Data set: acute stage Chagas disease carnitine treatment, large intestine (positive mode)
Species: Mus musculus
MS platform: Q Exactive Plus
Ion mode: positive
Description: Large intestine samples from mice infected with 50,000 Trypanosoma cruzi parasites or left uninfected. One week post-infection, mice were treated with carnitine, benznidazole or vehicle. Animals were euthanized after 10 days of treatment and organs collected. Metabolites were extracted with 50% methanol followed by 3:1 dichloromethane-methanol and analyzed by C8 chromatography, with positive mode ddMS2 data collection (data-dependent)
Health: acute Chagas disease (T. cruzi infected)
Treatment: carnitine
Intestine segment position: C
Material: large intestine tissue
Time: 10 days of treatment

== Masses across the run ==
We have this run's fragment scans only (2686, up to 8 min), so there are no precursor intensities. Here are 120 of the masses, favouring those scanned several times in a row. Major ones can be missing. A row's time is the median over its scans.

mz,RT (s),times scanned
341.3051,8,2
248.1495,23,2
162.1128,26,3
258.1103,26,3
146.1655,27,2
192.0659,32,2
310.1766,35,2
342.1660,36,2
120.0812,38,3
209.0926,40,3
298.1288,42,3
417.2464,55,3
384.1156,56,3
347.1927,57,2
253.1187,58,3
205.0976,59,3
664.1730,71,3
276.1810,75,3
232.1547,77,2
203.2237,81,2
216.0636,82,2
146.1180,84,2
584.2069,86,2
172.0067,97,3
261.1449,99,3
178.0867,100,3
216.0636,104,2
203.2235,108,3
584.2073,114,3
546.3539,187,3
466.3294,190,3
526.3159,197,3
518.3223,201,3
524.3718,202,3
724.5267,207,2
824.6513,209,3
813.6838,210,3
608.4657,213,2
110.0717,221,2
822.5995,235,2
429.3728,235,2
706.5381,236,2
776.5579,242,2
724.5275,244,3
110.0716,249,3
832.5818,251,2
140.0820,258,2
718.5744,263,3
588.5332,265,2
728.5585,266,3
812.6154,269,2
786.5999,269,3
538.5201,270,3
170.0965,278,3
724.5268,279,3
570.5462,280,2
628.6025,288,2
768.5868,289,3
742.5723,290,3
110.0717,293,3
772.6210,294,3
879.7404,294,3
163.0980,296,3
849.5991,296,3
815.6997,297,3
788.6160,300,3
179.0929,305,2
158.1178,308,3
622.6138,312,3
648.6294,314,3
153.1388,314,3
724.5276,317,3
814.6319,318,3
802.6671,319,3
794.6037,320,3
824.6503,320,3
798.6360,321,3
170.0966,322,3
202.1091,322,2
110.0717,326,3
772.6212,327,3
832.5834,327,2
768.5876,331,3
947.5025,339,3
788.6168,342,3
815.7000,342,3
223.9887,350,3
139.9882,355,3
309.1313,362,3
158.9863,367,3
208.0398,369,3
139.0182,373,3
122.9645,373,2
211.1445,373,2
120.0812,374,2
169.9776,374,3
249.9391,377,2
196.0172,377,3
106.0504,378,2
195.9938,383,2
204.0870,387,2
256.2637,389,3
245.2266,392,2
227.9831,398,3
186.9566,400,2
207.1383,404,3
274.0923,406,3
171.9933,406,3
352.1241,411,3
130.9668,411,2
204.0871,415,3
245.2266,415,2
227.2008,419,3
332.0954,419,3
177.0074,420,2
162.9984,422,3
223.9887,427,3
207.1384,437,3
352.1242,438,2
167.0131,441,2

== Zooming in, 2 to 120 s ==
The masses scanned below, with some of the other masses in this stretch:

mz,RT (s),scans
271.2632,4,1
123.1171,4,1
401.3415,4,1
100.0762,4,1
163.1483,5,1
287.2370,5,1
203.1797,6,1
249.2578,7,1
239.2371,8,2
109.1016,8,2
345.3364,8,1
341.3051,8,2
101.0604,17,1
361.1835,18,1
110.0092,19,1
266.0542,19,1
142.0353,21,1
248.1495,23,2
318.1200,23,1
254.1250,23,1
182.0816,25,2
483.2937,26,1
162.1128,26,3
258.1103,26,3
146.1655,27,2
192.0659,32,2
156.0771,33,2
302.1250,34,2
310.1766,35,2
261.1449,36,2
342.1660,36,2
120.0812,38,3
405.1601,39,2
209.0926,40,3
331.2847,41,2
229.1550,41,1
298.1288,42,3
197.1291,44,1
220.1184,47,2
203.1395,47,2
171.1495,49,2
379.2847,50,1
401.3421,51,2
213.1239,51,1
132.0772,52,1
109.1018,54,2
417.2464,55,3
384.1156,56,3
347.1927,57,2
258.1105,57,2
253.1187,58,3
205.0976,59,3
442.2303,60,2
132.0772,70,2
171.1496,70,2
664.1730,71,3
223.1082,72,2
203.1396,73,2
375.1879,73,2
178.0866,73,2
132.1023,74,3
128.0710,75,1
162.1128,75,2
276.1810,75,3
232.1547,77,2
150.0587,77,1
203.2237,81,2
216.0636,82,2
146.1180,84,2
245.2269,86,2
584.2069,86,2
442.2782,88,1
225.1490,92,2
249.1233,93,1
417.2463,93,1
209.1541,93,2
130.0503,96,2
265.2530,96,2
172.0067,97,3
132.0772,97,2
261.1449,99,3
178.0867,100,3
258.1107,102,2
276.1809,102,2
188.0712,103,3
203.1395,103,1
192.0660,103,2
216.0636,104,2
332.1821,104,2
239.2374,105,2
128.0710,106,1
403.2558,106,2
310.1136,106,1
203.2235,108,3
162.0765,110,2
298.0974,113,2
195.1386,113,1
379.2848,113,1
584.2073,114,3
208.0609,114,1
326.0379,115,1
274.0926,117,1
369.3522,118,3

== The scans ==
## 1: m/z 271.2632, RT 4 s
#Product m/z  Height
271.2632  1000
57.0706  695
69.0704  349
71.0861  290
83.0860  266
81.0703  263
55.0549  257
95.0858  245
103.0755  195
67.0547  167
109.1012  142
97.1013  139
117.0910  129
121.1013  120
C17H35O2+; most likely C17H34O2 as [M+H]+. No structure assigned.
Annotated peaks:
  271.2632 = precursor
  121.1013 = C9H13+
  117.0910 = C6H13O2+
  109.1012 = C8H13+
  103.0755 = C5H11O2+
  97.1013 = C7H13+
  95.0858 = C7H11+
  83.0860 = C6H11+
  81.0703 = C6H9+
  71.0861 = C5H11+
  69.0704 = C5H9+
  67.0547 = C5H7+
  57.0706 = C4H9+
  55.0549 = C4H7+
Ranked candidates for C17H34O2 [M+H]+:
  Methyl hexadecanoate, CCCCCCCCCCCCCCCC(=O)OC, p=18%
  other, p=82%

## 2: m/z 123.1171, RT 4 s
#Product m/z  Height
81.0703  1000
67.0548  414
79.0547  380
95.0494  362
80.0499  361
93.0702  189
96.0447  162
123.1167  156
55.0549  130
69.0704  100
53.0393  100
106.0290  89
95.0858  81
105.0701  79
Composition C9H15+; not identified further.
Annotated peaks:
  123.1167 = precursor
  95.0858 = C7H11+ loss of C2H4
  93.0702 = C7H9+ loss of C2H6
  81.0703 = C6H9+ loss of C3H6
  79.0547 = C6H7+ loss of C3H8
  69.0704 = C5H9+ loss of C4H6
  67.0548 = C5H7+ loss of C4H8
  55.0549 = C4H7+ loss of C5H8
  53.0393 = C4H5+ loss of C5H10

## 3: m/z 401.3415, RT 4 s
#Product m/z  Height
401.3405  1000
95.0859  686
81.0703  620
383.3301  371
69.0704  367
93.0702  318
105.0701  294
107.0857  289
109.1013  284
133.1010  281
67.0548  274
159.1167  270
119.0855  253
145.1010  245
C27H45O2+; most likely C27H44O2 as [M+H]+. No structure assigned. Class: Steroids and steroid derivatives.
Annotated peaks:
  401.3405 = precursor
  383.3301 = C27H43O+ loss of H2O
  159.1167 = C12H15+
  145.1010 = C11H13+
  133.1010 = C10H13+
  119.0855 = C9H11+
  109.1013 = C8H13+
  107.0857 = C8H11+
  105.0701 = C8H9+
  95.0859 = C7H11+
  93.0702 = C7H9+
  81.0703 = C6H9+
  69.0704 = C5H9+
  67.0548 = C5H7+
Ranked candidates for C27H44O2 [M+H]+:
  5alpha-Cholestane-3,6-dione, CC(C)CCCC(C)C1CCC2C3CC(=O)C4CC(=O)CCC4(C)C3CCC12C, p=10%
  CC(C)CCCC(C)C1CCC2C3CCC4(O)C(=O)C=CCC4(C)C3CCC12C, p=7%
  CC(C)CCCC(C)C1CCC2C3C(C=O)=C4CC(O)CCC4(C)C3CCC12C, p=4%
  alfacalcidol, C=C1C(=CC=C2CCCC3(C)C2CCC3C(C)CCCC(C)C)CC(O)CC1O, p=4%
  CC(C)CCCC(C)C1CCC2C3CCC45OC4C(=O)CCC5(C)C3CCC12C, p=3%
  other, p=72%

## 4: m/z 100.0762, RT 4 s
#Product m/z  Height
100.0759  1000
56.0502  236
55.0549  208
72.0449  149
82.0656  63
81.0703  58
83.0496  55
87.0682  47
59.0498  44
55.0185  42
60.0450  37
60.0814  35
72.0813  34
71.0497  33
Composition C5H10NO+; not identified further.
Annotated peaks:
  100.0759 = precursor
  83.0496 = C5H7O+ loss of NH3
  82.0656 = C5H8N+ loss of H2O
  72.0813 = C4H10N+ loss of CO
  72.0449 = C3H6NO+ loss of C2H4
  71.0497 = C4H7O+ loss of CH3N
  60.0450 = C2H6NO+ loss of C3H4
  59.0498 = C3H7O+ loss of C2H3N
  56.0502 = C3H6N+ loss of C2H4O
  55.0549 = C4H7+ loss of CH3NO
  55.0185 = C3H3O+ loss of C2H7N

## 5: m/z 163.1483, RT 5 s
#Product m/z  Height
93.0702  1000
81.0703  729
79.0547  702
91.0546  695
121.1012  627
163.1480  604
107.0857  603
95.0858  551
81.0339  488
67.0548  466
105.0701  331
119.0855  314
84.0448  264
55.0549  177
Composition C12H19+; not identified further.
Annotated peaks:
  163.1480 = precursor
  121.1012 = C9H13+ loss of C3H6
  119.0855 = C9H11+ loss of C3H8
  107.0857 = C8H11+ loss of C4H8
  105.0701 = C8H9+ loss of C4H10
  95.0858 = C7H11+ loss of C5H8
  93.0702 = C7H9+ loss of C5H10
  91.0546 = C7H7+ loss of C5H12
  81.0703 = C6H9+ loss of C6H10
  79.0547 = C6H7+ loss of C6H12
  67.0548 = C5H7+ loss of C7H12
  55.0549 = C4H7+

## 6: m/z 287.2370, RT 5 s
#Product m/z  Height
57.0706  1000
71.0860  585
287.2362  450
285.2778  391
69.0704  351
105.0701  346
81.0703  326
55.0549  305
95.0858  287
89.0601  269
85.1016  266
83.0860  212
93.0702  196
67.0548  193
Composition C20H31O+; not identified further. May be an in-source fragment.
Annotated peaks:
  287.2362 = precursor
  105.0701 = C8H9+
  95.0858 = C7H11+
  93.0702 = C7H9+
  85.1016 = C6H13+
  83.0860 = C6H11+
  81.0703 = C6H9+
  71.0860 = C5H11+
  69.0704 = C5H9+
  67.0548 = C5H7+
  57.0706 = C4H9+
  55.0549 = C4H7+

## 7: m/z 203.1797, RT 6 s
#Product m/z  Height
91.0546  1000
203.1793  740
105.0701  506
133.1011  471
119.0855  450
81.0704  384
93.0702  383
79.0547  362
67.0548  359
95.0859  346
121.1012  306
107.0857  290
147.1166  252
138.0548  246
Precursor ion composition C15H23+; no structure assigned.
Annotated peaks:
  203.1793 = precursor
  147.1166 = C11H15+ loss of C4H8
  133.1011 = C10H13+ loss of C5H10
  121.1012 = C9H13+ loss of C6H10
  119.0855 = C9H11+ loss of C6H12
  107.0857 = C8H11+ loss of C7H12
  105.0701 = C8H9+ loss of C7H14
  95.0859 = C7H11+
  93.0702 = C7H9+
  91.0546 = C7H7+
  81.0704 = C6H9+
  79.0547 = C6H7+
  67.0548 = C5H7+

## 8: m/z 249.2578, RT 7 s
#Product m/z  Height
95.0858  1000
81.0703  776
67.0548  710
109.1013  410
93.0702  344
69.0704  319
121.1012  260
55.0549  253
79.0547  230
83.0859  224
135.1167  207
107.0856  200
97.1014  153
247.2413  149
Composition C18H33+; not identified further.
Annotated peaks:
  135.1167 = C10H15+
  121.1012 = C9H13+
  109.1013 = C8H13+
  107.0856 = C8H11+
  97.1014 = C7H13+
  95.0858 = C7H11+
  93.0702 = C7H9+
  83.0859 = C6H11+
  81.0703 = C6H9+
  79.0547 = C6H7+
  69.0704 = C5H9+
  67.0548 = C5H7+
  55.0549 = C4H7+

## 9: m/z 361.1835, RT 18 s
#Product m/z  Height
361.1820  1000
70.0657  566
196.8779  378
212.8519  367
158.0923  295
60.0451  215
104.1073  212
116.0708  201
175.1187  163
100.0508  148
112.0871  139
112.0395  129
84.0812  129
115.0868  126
C13H25N6O6+; most likely C13H24N6O6 as [M+H]+. No structure assigned.
Annotated peaks:
  361.1820 = precursor
  175.1187 = C6H15N4O2+
  158.0923 = C6H12N3O2+
  116.0708 = C5H10NO2+
  115.0868 = C5H11N2O+
  112.0871 = C5H10N3+
  112.0395 = C5H6NO2+
  104.1073 = C5H14NO+
  100.0508 = C3H6N3O+
  84.0812 = C5H10N+
  70.0657 = C4H8N+
  60.0451 = C2H6NO+

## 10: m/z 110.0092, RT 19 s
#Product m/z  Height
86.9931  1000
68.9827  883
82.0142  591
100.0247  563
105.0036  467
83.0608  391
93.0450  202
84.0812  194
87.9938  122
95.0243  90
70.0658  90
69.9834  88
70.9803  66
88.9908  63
Likely magnesium adduct ion: MgC3H4NO2+.

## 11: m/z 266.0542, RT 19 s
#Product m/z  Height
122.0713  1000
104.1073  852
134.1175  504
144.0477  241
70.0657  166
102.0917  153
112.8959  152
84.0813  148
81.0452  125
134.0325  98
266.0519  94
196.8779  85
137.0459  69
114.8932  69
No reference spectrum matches. Formula: undetermined. Fragments with one fitting formula: 122.0713 C6H8N3+, 102.0917 C5H12NO+, 84.0813 C5H10N+, 81.0452 C4H5N2+, 70.0657 C4H8N+.

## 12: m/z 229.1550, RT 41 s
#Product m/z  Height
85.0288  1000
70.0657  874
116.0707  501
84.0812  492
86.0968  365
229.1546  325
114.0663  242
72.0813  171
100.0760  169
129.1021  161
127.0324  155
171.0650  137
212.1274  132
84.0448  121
C11H21N2O3+; most likely C11H20N2O3 as [M+H]+. No structure assigned.
Annotated peaks:
  229.1546 = precursor
  129.1021 = C6H13N2O+
  116.0707 = C5H10NO2+
  100.0760 = C5H10NO+
  86.0968 = C5H12N+
  85.0288 = C4H5O2+
  84.0812 = C5H10N+
  84.0448 = C4H6NO+
  72.0813 = C4H10N+
  70.0657 = C4H8N+

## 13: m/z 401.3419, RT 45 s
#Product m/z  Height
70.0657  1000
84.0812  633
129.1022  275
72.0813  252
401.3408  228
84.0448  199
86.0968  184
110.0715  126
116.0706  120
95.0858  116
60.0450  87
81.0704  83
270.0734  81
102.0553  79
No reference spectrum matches. Formula: undetermined. Fragments with one fitting formula: 116.0706 C5H10NO2+, 110.0715 C5H8N3+, 102.0553 C4H8NO2+, 95.0858 C7H11+, 86.0968 C5H12N+, 84.0812 C5H10N+, 84.0448 C4H6NO+, 81.0704 C6H9+, 72.0813 C4H10N+, 70.0657 C4H8N+, 60.0450 C2H6NO+.

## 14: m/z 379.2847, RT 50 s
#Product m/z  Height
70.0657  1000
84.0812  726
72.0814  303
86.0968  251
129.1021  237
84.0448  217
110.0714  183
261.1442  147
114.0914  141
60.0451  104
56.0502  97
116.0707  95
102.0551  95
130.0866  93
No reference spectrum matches. Formula: undetermined. Fragments with one fitting formula: 130.0866 C6H12NO2+, 116.0707 C5H10NO2+, 110.0714 C5H8N3+, 102.0551 C4H8NO2+, 86.0968 C5H12N+, 84.0812 C5H10N+, 84.0448 C4H6NO+, 72.0814 C4H10N+, 70.0657 C4H8N+, 60.0451 C2H6NO+, 56.0502 C3H6N+.

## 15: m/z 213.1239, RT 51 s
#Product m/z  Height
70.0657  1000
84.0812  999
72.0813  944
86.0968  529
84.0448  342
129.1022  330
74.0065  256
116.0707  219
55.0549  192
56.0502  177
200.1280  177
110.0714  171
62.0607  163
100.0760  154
Ion formula probably C10H17N2O3+.
Annotated peaks:
  129.1022 = C6H13N2O+ loss of C4H4O2
  116.0707 = C5H10NO2+ loss of C5H7NO
  100.0760 = C5H10NO+
  86.0968 = C5H12N+
  84.0812 = C5H10N+
  84.0448 = C4H6NO+
  72.0813 = C4H10N+
  70.0657 = C4H8N+
  62.0607 = C2H8NO+
  56.0502 = C3H6N+
  55.0549 = C4H7+

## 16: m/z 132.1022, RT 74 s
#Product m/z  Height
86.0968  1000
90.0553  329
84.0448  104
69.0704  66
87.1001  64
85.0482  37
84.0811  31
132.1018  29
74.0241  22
Composition C6H14NO2+; not identified further.
Annotated peaks:
  132.1018 = precursor
  90.0553 = C3H8NO2+ loss of C3H6
  86.0968 = C5H12N+ loss of CH2O2
  84.0448 = C4H6NO+
  69.0704 = C5H9+ loss of CH5NO2

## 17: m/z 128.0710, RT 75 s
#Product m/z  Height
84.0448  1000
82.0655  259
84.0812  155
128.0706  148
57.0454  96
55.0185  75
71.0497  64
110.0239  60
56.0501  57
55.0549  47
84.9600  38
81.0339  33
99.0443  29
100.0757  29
Composition C6H10NO2+; not identified further.
Annotated peaks:
  128.0706 = precursor
  84.0812 = C5H10N+ loss of CO2
  84.0448 = C4H6NO+ loss of C2H4O
  82.0655 = C5H8N+ loss of CH2O2
  71.0497 = C4H7O+ loss of C2H3NO
  56.0501 = C3H6N+ loss of C3H4O2
  55.0549 = C4H7+ loss of C2H3NO2
  55.0185 = C3H3O+ loss of C3H7NO

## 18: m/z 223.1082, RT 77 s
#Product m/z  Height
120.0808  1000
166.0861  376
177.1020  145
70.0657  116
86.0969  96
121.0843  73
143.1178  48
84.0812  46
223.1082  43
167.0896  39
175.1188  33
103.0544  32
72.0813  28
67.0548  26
C11H14N2O3, [M+H]+: Glycyl-L-phenylalanine or an isomer (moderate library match). NCC(=O)NC(Cc1ccccc1)C(=O)O.
Annotated peaks:
  223.1082 = precursor
  177.1020 = C10H13N2O+ loss of CH2O2
  166.0861 = C9H12NO2+ loss of C2H3NO
  120.0808 = C8H10N+
  103.0544 = C8H7+
  86.0969 = C5H12N+
  84.0812 = C5H10N+
  72.0813 = C4H10N+
  70.0657 = C4H8N+

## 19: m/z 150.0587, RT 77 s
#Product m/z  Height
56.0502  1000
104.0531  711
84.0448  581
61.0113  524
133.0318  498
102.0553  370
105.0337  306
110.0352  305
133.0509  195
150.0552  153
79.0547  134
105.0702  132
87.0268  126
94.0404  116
Composition C5H12NO2S+; not identified further. Class: Carboxylic acids and derivatives.
Annotated peaks:
  133.0318 = C5H9O2S+ loss of NH3
  104.0531 = C4H10NS+ loss of CH2O2
  102.0553 = C4H8NO2+ loss of CH4S
  87.0268 = C4H7S+ loss of CH5NO2
  84.0448 = C4H6NO+
  61.0113 = C2H5S+ loss of C3H7NO2
  56.0502 = C3H6N+ loss of C2H6O2S

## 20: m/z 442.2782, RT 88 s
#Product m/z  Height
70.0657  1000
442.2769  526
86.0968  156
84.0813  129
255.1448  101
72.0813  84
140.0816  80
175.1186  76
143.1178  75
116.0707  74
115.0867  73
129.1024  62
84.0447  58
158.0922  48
C19H36N7O5+; most likely C19H35N7O5 as [M+H]+. No structure assigned.
Annotated peaks:
  442.2769 = precursor
  255.1448 = C11H19N4O3+
  175.1186 = C6H15N4O2+
  158.0922 = C6H12N3O2+
  143.1178 = C7H15N2O+
  140.0816 = C6H10N3O+
  129.1024 = C6H13N2O+
  116.0707 = C5H10NO2+
  115.0867 = C5H11N2O+
  86.0968 = C5H12N+
  84.0813 = C5H10N+
  84.0447 = C4H6NO+
  72.0813 = C4H10N+
  70.0657 = C4H8N+

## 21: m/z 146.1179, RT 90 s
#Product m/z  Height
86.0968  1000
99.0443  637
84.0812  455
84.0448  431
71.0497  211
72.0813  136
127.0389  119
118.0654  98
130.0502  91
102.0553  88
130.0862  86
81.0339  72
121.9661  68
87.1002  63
Composition C7H16NO2+; not identified further.
Annotated peaks:
  130.0862 = C6H12NO2+ loss of CH4
  102.0553 = C4H8NO2+ loss of C3H8
  86.0968 = C5H12N+ loss of C2H4O2
  84.0812 = C5H10N+ loss of C2H6O2
  84.0448 = C4H6NO+
  72.0813 = C4H10N+ loss of C3H6O2
  71.0497 = C4H7O+ loss of C3H9NO

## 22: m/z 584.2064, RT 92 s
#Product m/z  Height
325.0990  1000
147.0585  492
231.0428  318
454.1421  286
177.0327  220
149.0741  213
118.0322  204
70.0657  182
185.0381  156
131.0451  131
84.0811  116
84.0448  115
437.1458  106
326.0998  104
C21H38N5O10S2+; most likely C21H37N5O10S2 as [M+H]+. No structure assigned.
Annotated peaks:
  177.0327 = C5H9N2O3S+
  149.0741 = C5H13N2OS+
  147.0585 = C5H11N2OS+
  131.0451 = C4H7N2O3+
  118.0322 = C4H8NOS+
  84.0811 = C5H10N+
  84.0448 = C4H6NO+
  70.0657 = C4H8N+
Ranked candidates for C21H37N5O10S2 [M+H]+:
  CC(C)(CO)C(O)C(=O)NCCC(=O)NCCSSCC(NC(=O)CCC(N)C(=O)O)C(=O)NCC(=O)O (in silico), p=23%
  other, p=77%

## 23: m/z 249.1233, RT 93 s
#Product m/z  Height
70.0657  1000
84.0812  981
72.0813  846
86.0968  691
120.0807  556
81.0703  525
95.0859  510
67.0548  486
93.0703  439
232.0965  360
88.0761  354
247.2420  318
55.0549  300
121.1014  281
Ion formula probably C13H17N2O3+.
Annotated peaks:
  232.0965 = C13H14NO3+ loss of NH3
  121.1014 = C9H13+
  120.0807 = C8H10N+
  95.0859 = C7H11+
  93.0703 = C7H9+
  88.0761 = C4H10NO+
  86.0968 = C5H12N+
  84.0812 = C5H10N+
  81.0703 = C6H9+
  72.0813 = C4H10N+
  70.0657 = C4H8N+
  67.0548 = C5H7+
  55.0549 = C4H7+

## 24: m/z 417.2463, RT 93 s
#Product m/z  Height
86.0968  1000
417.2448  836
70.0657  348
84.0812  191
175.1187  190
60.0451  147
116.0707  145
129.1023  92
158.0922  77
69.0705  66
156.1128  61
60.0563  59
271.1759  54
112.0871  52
C17H33N6O6+; most likely C17H32N6O6 as [M+H]+. No structure assigned. Class: Polypeptides.
Annotated peaks:
  417.2448 = precursor
  271.1759 = C12H23N4O3+
  175.1187 = C6H15N4O2+
  158.0922 = C6H12N3O2+
  156.1128 = C7H14N3O+
  129.1023 = C6H13N2O+
  116.0707 = C5H10NO2+
  112.0871 = C5H10N3+
  86.0968 = C5H12N+
  84.0812 = C5H10N+
  70.0657 = C4H8N+
  69.0705 = C5H9+
  60.0451 = C2H6NO+

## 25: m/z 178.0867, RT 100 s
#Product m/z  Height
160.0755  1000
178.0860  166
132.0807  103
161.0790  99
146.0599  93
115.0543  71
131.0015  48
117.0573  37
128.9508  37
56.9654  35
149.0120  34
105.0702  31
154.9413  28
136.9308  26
[M+H]+ of C10H11NO2, probably 5-Hydroxytryptophol, OCCc1c[nH]c2ccc(O)cc12.
Annotated peaks:
  178.0860 = precursor
  160.0755 = C10H10NO+ loss of H2O
  146.0599 = C9H8NO+ loss of CH4O
  132.0807 = C9H10N+ loss of CH2O2
  115.0543 = C9H7+ loss of CH5NO2
Ranked candidates for C10H11NO2 [M+H]+:
  5-Hydroxytryptophol, OCCc1c[nH]c2ccc(O)cc12, p=82%
  other, p=18%

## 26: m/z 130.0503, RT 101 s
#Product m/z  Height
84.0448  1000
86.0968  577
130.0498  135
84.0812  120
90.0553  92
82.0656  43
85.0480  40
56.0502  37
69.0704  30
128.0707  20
Composition C5H8NO3+; not identified further. May be an in-source fragment.
Annotated peaks:
  130.0498 = precursor
  84.0448 = C4H6NO+ loss of CH2O2

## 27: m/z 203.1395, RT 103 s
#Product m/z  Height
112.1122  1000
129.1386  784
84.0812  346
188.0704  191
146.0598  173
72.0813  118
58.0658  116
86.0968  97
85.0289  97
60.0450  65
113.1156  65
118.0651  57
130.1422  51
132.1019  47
Composition C9H19N2O3+; not identified further.
Annotated peaks:
  132.1019 = C6H14NO2+ loss of C3H5NO
  129.1386 = C7H17N2+ loss of C2H2O3
  118.0651 = C8H8N+
  112.1122 = C7H14N+ loss of C2H5NO3
  86.0968 = C5H12N+
  85.0289 = C4H5O2+
  84.0812 = C5H10N+
  72.0813 = C4H10N+
  60.0450 = C2H6NO+
  58.0658 = C3H8N+

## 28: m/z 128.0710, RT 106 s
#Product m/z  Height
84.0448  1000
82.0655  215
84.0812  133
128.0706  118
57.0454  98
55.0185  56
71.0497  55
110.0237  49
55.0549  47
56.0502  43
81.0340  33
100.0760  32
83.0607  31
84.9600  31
Level 3: related to the [M+H-H2O]+ ion of 5-aminopentanoate, NCCCCC(=O)O, with +CO (+27.9949 Da). 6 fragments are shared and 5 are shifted. Ion formula C6H10NO2+. The scaffold is a hypothesis.
Annotated peaks:
  128.0706 = precursor
  100.0760 = C5H10NO+ loss of CO
  84.0448 = C4H6NO+ loss of C2H4O
  82.0655 = C5H8N+ loss of CH2O2
  56.0502 = C3H6N+ loss of C3H4O2
  55.0549 = C4H7+ loss of C2H3NO2

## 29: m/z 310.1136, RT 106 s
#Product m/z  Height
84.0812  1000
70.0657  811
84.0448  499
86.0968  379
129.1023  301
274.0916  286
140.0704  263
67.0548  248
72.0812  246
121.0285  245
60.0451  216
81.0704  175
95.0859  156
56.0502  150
Tentatively N-acetylneuraminate, CC(=O)NC1C(O)CC(O)(C(=O)O)OC1C(O)C(O)CO (C11H19NO9, [M+H]+).
Annotated peaks:
  274.0916 = C11H16NO7+ loss of 2 H2O
  140.0704 = C7H10NO2+
  121.0285 = C7H5O2+
  95.0859 = C7H11+
  86.0968 = C5H12N+
  84.0812 = C5H10N+
  84.0448 = C4H6NO+
  81.0704 = C6H9+
  72.0812 = C4H10N+
  70.0657 = C4H8N+
  67.0548 = C5H7+
  60.0451 = C2H6NO+
  56.0502 = C3H6N+
Ranked candidates for C11H19NO9 [M+H]+:
  N-acetylneuraminate, CC(=O)NC1C(O)CC(O)(C(=O)O)OC1C(O)C(O)CO, p=67%
  Aceneuramic acid, CC(=O)NC(C(O)CC(=O)C(=O)O)C(O)C(O)C(O)CO, p=9%
  other, p=24%

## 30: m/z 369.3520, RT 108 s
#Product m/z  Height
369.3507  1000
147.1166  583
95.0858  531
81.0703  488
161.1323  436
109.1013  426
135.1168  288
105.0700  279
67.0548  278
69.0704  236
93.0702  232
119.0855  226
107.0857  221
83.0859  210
Formula only (level 4): ion C27H45+; adduct uncertain.
Annotated peaks:
  369.3507 = precursor
  161.1323 = C12H17+
  147.1166 = C11H15+
  135.1168 = C10H15+
  119.0855 = C9H11+
  109.1013 = C8H13+
  107.0857 = C8H11+
  105.0700 = C8H9+
  95.0858 = C7H11+
  93.0702 = C7H9+
  83.0859 = C6H11+
  81.0703 = C6H9+
  69.0704 = C5H9+
  67.0548 = C5H7+

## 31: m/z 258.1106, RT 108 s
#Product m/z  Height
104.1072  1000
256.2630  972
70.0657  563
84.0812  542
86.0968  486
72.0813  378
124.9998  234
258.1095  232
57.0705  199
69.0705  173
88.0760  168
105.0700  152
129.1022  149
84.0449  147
Composition C8H21NO6P+; not identified further.
Annotated peaks:
  258.1095 = precursor
  124.9998 = C2H6O4P+
  105.0700 = C8H9+
  104.1072 = C5H14NO+
  88.0760 = C4H10NO+
  86.0968 = C5H12N+
  84.0812 = C5H10N+
  84.0449 = C4H6NO+
  72.0813 = C4H10N+
  70.0657 = C4H8N+
  69.0705 = C5H9+
  57.0705 = C4H9+

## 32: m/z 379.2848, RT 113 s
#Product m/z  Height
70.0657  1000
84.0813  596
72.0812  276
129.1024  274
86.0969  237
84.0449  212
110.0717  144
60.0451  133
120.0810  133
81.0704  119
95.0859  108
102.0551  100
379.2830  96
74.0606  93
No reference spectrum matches. Formula: undetermined. Fragments with one fitting formula: 120.0810 C8H10N+, 102.0551 C4H8NO2+, 95.0859 C7H11+, 86.0969 C5H12N+, 84.0813 C5H10N+, 84.0449 C4H6NO+, 81.0704 C6H9+, 74.0606 C3H8NO+, 72.0812 C4H10N+, 70.0657 C4H8N+, 60.0451 C2H6NO+.

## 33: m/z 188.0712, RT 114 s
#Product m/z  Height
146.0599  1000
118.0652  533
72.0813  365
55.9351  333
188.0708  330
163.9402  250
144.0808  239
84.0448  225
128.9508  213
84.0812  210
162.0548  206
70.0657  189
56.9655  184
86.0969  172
Composition C11H10NO2+; not identified further. May be an in-source fragment.

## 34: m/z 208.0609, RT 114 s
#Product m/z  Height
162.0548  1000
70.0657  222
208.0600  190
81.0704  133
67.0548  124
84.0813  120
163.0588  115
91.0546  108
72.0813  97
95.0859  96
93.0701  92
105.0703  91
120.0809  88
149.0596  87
C10H10NO4+; most likely C10H9NO4 as [M+H]+. No structure assigned.
Annotated peaks:
  208.0600 = precursor
  162.0548 = C9H8NO2+ loss of CH2O2
  149.0596 = C9H9O2+ loss of CHNO2
  120.0809 = C8H10N+ loss of C2O4
  105.0703 = C8H9+
  93.0701 = C7H9+
  91.0546 = C7H7+
  67.0548 = C5H7+
Ranked candidates for C10H9NO4 [M+H]+:
  2-(6-hydroxy-2-oxo-1,3-dihydroindol-3-yl)acetic acid, O=C(O)CC1C(=O)Nc2cc(O)ccc21, p=23%
  2-(5-hydroxy-2-oxo-1,3-dihydroindol-3-yl)acetic acid, O=C(O)CC1C(=O)Nc2ccc(O)cc21 (in silico), p=8%
  other, p=69%

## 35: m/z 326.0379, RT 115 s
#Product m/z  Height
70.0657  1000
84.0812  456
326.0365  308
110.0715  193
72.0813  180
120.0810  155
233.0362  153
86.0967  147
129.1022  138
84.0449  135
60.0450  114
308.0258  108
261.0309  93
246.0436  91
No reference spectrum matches. Ranked ion formulas (unconfirmed): C11H12N5O3S2+, score 0.54. Top candidate: [M+H]+ of C11H11N5O3S2. Under C11H12N5O3S2+: fragment formulas: 120.0810 C8H10N+, 110.0715 C5H8N3+, 84.0449 C4H6NO+, 70.0657 C4H8N+, 60.0450 C2H6NO+.

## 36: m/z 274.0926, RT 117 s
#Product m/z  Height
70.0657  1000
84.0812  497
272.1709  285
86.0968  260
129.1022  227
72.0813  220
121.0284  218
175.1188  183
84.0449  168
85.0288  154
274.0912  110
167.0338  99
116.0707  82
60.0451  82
C11H16NO7+; most likely C11H19NO9 as [M+H-2H2O]+. No structure assigned. This scan alone may not settle the call.
Annotated peaks:
  274.0912 = precursor
  167.0338 = C8H7O4+
  121.0284 = C7H5O2+
  116.0707 = C5H10NO2+
  86.0968 = C5H12N+
  85.0288 = C4H5O2+
  84.0812 = C5H10N+
  84.0449 = C4H6NO+
  72.0813 = C4H10N+
  70.0657 = C4H8N+
  60.0451 = C2H6NO+

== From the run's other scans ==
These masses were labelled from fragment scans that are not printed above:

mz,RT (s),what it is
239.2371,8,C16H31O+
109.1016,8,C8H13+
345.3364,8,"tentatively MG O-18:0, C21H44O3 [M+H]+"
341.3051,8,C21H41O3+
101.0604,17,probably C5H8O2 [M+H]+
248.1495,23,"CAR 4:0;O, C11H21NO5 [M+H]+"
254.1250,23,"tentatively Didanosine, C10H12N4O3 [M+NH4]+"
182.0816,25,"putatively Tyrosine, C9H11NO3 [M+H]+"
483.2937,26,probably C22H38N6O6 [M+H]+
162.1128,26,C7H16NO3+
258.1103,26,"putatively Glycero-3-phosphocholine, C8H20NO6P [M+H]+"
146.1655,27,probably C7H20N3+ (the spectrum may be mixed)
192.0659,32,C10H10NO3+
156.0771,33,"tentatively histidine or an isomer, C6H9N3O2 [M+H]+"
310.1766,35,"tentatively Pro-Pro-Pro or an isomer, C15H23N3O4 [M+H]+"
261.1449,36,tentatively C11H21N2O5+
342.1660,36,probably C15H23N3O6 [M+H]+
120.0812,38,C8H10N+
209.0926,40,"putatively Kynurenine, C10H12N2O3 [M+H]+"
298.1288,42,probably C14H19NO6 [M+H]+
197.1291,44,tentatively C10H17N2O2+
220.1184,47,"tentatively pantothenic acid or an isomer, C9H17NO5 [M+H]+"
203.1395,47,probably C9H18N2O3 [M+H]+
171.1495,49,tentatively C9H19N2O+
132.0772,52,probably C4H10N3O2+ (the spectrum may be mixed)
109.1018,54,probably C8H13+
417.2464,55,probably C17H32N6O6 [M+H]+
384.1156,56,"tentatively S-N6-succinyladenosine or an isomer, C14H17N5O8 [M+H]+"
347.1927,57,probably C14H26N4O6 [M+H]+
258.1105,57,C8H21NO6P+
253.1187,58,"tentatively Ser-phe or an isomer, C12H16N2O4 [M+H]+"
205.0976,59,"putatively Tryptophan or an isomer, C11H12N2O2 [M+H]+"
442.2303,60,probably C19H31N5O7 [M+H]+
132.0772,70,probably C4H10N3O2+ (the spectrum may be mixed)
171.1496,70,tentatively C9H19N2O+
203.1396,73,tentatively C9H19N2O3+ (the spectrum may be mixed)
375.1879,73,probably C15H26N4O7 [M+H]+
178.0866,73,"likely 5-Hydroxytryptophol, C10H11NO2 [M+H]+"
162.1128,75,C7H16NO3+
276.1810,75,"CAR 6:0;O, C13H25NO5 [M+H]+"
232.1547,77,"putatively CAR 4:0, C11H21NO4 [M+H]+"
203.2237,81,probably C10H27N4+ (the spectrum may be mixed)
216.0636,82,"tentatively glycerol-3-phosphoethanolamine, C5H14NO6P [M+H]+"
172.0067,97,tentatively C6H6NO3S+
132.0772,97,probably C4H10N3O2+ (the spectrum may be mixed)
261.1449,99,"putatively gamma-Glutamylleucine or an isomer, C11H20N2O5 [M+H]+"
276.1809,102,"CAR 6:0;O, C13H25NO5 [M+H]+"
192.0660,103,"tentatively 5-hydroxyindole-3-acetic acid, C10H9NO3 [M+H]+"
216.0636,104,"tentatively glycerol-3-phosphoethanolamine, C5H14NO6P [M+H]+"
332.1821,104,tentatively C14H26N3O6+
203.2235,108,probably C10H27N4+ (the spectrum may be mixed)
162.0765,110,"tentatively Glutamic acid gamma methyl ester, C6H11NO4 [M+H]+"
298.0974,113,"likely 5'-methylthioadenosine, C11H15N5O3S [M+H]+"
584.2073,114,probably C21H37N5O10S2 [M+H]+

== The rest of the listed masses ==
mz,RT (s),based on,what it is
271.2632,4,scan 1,probably C17H34O2 [M+H]+
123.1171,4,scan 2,C9H15+
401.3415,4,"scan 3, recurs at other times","probably C27H44O2 [M+H]+ (perhaps background, or a peak's tail)"
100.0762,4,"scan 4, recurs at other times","C5H10NO+ (perhaps background, or a peak's tail)"
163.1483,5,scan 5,C12H19+
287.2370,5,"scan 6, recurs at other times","C20H31O+ (perhaps background, or a peak's tail)"
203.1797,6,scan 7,C15H23+
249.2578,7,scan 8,C18H33+
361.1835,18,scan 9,probably C13H24N6O6 [M+H]+
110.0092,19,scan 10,probably a magnesium adduct ion
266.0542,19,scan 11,unassigned
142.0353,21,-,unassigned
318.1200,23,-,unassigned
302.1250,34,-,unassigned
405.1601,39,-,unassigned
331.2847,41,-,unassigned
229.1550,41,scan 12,probably C11H20N2O3 [M+H]+
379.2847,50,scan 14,unassigned
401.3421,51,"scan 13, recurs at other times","unassigned (perhaps background, or a peak's tail)"
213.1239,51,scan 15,tentatively C10H17N2O3+
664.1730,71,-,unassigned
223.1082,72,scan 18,"tentatively Glycyl-L-phenylalanine or an isomer, C11H14N2O3 [M+H]+"
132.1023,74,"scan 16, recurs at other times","C6H14NO2+ (perhaps background, or a peak's tail)"
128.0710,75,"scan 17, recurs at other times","C6H10NO2+ (perhaps background, or a peak's tail)"
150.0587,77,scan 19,C5H12NO2S+
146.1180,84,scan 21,C7H16NO2+
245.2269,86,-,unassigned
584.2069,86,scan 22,probably C21H37N5O10S2 [M+H]+
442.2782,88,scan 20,probably C19H35N7O5 [M+H]+
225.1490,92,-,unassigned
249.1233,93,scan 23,tentatively C13H17N2O3+
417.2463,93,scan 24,probably C17H32N6O6 [M+H]+
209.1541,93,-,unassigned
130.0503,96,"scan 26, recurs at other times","C5H8NO3+ (perhaps background, or a peak's tail)"
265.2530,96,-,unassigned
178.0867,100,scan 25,"likely 5-Hydroxytryptophol, C10H11NO2 [M+H]+"
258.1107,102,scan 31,C8H21NO6P+
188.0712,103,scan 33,probably C11H10NO2+
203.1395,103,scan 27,C9H19N2O3+
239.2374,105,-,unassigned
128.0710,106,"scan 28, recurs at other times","C6H10NO2+ (perhaps background, or a peak's tail)"
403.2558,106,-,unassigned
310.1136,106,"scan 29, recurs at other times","tentatively N-acetylneuraminate, C11H19NO9 [M+H]+ (perhaps background, or a peak's tail)"
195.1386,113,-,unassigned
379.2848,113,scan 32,unassigned
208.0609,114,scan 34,probably C10H9NO4 [M+H]+
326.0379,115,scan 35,unassigned
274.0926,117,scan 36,probably C11H19NO9 [M+H-2H2O]+
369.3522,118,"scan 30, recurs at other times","C27H45+ (perhaps background, or a peak's tail)"